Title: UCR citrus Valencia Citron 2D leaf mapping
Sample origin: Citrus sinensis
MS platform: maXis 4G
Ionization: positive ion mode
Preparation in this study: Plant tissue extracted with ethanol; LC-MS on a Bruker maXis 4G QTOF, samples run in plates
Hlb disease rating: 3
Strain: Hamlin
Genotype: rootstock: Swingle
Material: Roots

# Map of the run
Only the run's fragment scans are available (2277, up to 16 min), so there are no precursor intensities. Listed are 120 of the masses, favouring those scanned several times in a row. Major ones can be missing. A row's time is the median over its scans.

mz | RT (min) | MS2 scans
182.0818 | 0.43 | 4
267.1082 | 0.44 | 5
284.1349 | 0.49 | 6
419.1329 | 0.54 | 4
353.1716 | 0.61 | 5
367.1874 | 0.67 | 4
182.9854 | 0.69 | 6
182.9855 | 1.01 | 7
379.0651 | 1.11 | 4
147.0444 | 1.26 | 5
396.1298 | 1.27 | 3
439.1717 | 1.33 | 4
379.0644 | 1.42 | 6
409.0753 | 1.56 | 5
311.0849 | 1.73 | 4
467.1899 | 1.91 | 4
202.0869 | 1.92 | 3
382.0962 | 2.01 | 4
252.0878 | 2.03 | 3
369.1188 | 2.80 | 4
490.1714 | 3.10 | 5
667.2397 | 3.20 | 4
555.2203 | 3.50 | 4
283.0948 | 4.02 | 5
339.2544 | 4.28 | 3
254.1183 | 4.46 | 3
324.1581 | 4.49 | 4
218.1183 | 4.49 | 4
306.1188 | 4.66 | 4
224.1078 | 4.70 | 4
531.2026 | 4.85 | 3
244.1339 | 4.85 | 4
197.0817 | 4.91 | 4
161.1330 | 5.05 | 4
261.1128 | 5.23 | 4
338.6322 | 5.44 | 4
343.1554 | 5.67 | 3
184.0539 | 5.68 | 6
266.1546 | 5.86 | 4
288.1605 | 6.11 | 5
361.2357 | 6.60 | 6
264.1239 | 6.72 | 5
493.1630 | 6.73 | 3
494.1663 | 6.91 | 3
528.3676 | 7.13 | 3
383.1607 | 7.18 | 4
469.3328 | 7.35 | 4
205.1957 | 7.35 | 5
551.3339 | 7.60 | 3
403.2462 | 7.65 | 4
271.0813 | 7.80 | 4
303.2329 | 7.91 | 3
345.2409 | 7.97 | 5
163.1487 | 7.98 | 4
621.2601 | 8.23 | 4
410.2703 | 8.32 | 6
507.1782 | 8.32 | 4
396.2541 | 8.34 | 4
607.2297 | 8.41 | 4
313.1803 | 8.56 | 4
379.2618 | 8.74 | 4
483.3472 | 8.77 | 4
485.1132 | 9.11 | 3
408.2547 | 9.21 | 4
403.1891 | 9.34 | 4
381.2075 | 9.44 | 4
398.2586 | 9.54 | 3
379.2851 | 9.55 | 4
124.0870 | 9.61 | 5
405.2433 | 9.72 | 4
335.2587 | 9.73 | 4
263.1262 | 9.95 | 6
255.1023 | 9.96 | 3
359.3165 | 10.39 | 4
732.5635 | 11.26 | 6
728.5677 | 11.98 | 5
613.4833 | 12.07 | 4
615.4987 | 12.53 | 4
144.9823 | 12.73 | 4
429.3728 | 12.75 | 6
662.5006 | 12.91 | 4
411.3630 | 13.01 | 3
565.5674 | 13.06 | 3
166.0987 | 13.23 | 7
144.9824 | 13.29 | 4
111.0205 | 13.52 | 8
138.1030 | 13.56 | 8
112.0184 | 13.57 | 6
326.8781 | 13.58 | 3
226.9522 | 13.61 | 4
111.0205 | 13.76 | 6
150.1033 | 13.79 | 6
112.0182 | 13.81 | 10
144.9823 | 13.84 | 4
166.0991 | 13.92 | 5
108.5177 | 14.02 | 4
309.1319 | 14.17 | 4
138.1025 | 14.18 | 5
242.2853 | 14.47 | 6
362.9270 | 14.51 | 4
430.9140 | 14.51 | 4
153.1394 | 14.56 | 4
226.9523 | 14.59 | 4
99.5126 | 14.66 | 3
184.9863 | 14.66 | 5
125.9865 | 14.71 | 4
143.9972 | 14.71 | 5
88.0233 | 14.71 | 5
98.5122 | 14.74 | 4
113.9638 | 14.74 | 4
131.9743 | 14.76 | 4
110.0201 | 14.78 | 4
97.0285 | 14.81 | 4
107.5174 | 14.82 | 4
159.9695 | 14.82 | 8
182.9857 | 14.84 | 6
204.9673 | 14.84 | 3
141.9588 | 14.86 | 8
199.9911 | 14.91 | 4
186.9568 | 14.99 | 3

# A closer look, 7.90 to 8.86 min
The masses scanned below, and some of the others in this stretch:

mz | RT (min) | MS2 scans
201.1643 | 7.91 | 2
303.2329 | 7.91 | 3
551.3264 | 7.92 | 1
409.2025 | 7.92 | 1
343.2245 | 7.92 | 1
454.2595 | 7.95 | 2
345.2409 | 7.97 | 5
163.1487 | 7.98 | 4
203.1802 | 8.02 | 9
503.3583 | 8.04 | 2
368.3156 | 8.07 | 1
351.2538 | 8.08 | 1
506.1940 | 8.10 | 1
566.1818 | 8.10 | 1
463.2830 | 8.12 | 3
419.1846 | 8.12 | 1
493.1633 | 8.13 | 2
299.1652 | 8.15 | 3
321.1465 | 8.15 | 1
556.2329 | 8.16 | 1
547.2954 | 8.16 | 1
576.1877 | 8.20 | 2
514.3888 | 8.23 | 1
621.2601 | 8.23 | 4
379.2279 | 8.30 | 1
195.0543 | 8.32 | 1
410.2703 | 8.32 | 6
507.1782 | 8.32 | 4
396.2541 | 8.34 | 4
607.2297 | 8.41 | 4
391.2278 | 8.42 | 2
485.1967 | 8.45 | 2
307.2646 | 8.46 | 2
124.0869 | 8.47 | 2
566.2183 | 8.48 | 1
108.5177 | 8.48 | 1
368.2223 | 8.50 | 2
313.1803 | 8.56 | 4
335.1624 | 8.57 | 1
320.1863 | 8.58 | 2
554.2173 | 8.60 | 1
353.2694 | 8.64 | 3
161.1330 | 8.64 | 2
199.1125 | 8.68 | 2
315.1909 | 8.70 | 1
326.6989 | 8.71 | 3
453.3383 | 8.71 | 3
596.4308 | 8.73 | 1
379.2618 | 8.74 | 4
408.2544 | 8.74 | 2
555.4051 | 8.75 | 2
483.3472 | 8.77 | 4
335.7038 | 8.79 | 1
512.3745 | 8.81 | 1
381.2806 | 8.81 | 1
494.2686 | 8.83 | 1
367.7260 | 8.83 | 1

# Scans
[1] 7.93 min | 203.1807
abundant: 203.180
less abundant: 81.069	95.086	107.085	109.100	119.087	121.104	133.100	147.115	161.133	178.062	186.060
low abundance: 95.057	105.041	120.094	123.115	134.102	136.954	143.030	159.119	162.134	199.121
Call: The ion is C15H23+. A better scan would help confirm this.

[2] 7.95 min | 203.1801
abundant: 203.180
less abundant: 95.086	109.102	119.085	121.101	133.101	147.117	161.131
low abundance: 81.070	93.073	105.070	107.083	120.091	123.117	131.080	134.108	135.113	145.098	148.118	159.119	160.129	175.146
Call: The ion is C15H23+. Confidence 1.00.
Peak assignments: m/z 81.070 C6H9+; m/z 95.086 C7H11+; m/z 105.070 C8H9+; m/z 109.102 C8H13+; m/z 119.085 C9H11+; m/z 121.101 C9H13+; m/z 123.117 C9H15+; m/z 133.101 C10H13+; m/z 147.117 C11H15+; m/z 203.180 precursor

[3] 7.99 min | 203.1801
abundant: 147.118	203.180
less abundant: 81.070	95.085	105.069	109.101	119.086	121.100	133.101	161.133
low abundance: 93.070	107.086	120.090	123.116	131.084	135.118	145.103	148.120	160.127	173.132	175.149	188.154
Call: The ion is C15H23+. Confidence 1.00.
Peak assignments: m/z 81.070 C6H9+; m/z 93.070 C7H9+; m/z 95.085 C7H11+; m/z 105.069 C8H9+; m/z 107.086 C8H11+; m/z 109.101 C8H13+; m/z 119.086 C9H11+; m/z 121.100 C9H13+; m/z 133.101 C10H13+; m/z 135.118 C10H15+; m/z 161.133 C12H17+; m/z 173.132 C13H17+; m/z 175.149 C13H19+; m/z 203.180 precursor

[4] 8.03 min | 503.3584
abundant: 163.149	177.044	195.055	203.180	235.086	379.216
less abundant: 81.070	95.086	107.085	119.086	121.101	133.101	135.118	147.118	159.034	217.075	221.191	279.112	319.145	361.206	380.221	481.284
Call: Low-mass fragments fit 163.149 C12H19+, 133.101 C10H13+, 121.101 C9H13+, 119.086 C9H11+, 107.085 C8H11+, 95.086 C7H11+, 81.070 C6H9+.

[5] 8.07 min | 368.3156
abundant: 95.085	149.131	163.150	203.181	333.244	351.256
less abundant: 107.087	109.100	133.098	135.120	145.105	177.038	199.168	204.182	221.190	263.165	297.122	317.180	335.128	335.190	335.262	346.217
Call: Tentative composition C22H42NO3+. A better scan would help confirm this. Some main peaks are unassigned, so the spectrum may be mixed.

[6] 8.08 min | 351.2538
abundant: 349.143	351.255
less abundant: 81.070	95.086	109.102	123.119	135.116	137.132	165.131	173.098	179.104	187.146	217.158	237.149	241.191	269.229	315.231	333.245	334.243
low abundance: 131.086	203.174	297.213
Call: Likely formula C21H34O4 ([M+H]+, ion C21H35O4+).

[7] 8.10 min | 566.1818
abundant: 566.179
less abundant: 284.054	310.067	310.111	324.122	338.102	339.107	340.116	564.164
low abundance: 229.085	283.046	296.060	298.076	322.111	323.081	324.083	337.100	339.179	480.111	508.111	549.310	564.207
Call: The ion is C33H28NO8+. A better scan would help confirm this.

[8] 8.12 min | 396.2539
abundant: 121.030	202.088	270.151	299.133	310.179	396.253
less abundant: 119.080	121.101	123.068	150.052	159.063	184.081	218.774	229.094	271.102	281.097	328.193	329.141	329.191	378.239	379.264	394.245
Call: Tentative composition C25H34NO3+. A better scan would help confirm this.

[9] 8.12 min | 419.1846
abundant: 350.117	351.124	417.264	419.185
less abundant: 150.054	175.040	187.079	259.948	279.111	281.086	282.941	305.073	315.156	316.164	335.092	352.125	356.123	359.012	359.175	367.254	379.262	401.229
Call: The ion is C24H28NaO5+. A better scan would help confirm this.

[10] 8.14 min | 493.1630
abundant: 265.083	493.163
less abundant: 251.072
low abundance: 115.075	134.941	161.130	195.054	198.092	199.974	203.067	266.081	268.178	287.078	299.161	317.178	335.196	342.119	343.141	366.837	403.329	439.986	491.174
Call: Tentative composition C29H26NaO6+. A better scan would help confirm this.

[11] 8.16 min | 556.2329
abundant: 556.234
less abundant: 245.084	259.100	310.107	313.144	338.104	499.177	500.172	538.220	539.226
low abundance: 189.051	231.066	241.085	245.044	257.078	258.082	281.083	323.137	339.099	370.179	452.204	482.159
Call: Tentative formulas, best first: C25H38N3O9S+, score 0.13.

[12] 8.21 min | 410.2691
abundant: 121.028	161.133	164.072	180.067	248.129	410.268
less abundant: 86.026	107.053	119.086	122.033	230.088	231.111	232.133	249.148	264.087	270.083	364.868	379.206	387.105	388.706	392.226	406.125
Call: Low-mass fragments fit 161.133 C12H17+, 119.086 C9H11+.

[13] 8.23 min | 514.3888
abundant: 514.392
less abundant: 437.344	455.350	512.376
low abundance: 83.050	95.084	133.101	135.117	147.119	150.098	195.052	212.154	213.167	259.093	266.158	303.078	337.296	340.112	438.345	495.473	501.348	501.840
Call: Tentative composition C32H52NO4+. A better scan would help confirm this.

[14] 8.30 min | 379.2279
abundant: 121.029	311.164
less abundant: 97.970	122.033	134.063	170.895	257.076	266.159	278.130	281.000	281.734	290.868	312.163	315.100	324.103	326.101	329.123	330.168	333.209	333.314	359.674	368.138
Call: Tentative composition C25H31O3+. Confidence 0.57.
Peak assignments: m/z 121.029 C7H5O2+; m/z 311.164 C20H23O3+

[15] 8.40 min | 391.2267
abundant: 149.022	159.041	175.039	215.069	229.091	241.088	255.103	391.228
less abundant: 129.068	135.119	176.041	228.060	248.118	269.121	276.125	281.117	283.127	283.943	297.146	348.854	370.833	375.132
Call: Tentative composition C26H31O3+. A better scan would help confirm this. Some main peaks are unassigned, so the spectrum may be mixed.

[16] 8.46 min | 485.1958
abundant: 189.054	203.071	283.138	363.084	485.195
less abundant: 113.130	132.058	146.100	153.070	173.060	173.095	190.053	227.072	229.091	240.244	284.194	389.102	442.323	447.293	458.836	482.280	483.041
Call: Tentative composition C30H29O6+. A better scan would help confirm this.

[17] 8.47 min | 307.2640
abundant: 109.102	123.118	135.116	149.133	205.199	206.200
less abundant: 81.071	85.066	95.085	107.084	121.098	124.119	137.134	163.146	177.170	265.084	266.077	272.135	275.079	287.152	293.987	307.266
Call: Tentative composition C20H35O2+. A better scan would help confirm this.

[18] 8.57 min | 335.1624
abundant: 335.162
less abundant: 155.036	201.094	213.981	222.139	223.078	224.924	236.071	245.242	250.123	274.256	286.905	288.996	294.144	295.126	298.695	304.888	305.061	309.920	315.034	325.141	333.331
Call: The ion is C20H24NaO3+. Another ion of the same compound would help confirm this.

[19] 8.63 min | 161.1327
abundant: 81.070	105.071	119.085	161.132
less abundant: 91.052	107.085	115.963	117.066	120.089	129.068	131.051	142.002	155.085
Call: The ion is C12H17+. A better scan would help confirm this.

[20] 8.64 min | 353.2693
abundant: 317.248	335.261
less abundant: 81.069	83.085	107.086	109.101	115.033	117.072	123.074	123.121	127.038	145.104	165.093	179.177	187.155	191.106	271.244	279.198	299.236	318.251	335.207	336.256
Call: Tentative composition C21H37O4+.

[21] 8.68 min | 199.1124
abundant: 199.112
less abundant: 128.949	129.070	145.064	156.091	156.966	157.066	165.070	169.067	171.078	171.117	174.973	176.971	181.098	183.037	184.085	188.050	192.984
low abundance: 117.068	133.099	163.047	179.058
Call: The ion is C14H15O+.

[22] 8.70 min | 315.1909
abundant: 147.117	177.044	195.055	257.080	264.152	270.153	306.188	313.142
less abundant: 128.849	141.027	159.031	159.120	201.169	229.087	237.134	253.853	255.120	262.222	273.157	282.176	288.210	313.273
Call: Low-mass fragments fit 147.117 C11H15+.

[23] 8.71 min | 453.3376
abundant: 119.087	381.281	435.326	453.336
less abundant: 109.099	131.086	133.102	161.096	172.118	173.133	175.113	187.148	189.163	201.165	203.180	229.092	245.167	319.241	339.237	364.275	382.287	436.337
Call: The ion is C30H45O3+.

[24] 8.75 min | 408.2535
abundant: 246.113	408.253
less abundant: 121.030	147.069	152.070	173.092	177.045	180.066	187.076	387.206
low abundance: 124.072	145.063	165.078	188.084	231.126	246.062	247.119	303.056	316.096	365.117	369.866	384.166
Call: Low-mass fragments fit 173.092 C7H13N2O3+, 152.070 C8H10NO2+. Tentative formulas, best first: C26H34NO3+, score 0.19.

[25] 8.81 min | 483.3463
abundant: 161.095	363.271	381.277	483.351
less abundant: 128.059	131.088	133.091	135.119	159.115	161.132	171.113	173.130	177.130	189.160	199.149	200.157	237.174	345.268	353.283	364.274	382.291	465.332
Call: The ion is C31H47O4+. A better scan would help confirm this.

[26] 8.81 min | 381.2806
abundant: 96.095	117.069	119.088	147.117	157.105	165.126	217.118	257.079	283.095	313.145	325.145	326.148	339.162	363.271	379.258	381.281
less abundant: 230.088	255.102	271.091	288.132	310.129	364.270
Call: The ion is C26H37O2+. May be an in-source fragment.

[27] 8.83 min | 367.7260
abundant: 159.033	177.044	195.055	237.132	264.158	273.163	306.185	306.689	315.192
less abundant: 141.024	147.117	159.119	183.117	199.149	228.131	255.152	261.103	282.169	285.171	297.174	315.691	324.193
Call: Low-mass fragments fit 147.117 C11H15+.

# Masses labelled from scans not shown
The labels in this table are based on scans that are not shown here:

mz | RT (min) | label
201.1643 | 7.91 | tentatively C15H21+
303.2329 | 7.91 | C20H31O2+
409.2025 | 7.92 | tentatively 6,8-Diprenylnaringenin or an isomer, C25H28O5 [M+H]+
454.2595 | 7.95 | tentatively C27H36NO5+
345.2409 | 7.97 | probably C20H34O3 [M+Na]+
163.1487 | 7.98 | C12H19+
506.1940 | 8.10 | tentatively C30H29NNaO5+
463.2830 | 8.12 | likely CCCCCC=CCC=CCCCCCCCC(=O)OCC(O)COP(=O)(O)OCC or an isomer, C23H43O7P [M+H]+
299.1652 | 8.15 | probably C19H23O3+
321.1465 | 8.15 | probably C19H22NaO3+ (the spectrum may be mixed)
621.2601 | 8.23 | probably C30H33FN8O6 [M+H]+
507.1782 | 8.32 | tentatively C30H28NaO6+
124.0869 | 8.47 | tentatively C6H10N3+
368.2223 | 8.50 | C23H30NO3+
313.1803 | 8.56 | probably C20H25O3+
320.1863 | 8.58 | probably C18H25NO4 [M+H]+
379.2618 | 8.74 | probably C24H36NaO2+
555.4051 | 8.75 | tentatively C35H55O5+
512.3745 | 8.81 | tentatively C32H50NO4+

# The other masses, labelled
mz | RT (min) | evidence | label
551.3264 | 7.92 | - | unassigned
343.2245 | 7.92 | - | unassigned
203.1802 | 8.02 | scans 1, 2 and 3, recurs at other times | probably C15H23+ (perhaps background, or a peak's tail)
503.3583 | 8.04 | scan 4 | unassigned
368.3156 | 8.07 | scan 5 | tentatively C22H42NO3+ (the spectrum may be mixed)
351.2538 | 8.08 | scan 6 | probably C21H34O4 [M+H]+
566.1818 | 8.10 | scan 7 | probably C33H28NO8+
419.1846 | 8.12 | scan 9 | probably C24H28NaO5+
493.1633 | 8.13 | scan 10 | tentatively C29H26NaO6+
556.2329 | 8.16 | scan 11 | unassigned
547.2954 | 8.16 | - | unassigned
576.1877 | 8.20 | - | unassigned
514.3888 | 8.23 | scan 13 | tentatively C32H52NO4+
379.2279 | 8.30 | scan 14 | tentatively C25H31O3+
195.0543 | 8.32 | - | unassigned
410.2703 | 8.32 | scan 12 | unassigned
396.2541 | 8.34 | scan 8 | tentatively C25H34NO3+
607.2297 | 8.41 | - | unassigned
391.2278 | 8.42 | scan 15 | tentatively C26H31O3+ (the spectrum may be mixed)
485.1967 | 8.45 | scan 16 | tentatively C30H29O6+
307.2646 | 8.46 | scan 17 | tentatively C20H35O2+
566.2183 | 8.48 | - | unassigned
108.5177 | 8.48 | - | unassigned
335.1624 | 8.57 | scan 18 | probably C20H24NaO3+
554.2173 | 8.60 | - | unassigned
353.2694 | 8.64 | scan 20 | tentatively C21H37O4+
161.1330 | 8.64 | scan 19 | probably C12H17+
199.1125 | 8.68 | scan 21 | probably C14H15O+
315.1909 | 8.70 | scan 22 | unassigned
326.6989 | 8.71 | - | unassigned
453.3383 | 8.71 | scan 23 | probably C30H45O3+
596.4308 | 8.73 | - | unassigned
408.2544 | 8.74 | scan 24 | unassigned
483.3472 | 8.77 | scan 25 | probably C31H47O4+
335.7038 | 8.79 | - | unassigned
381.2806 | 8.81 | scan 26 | probably C26H37O2+
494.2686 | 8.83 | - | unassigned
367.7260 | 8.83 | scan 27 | unassigned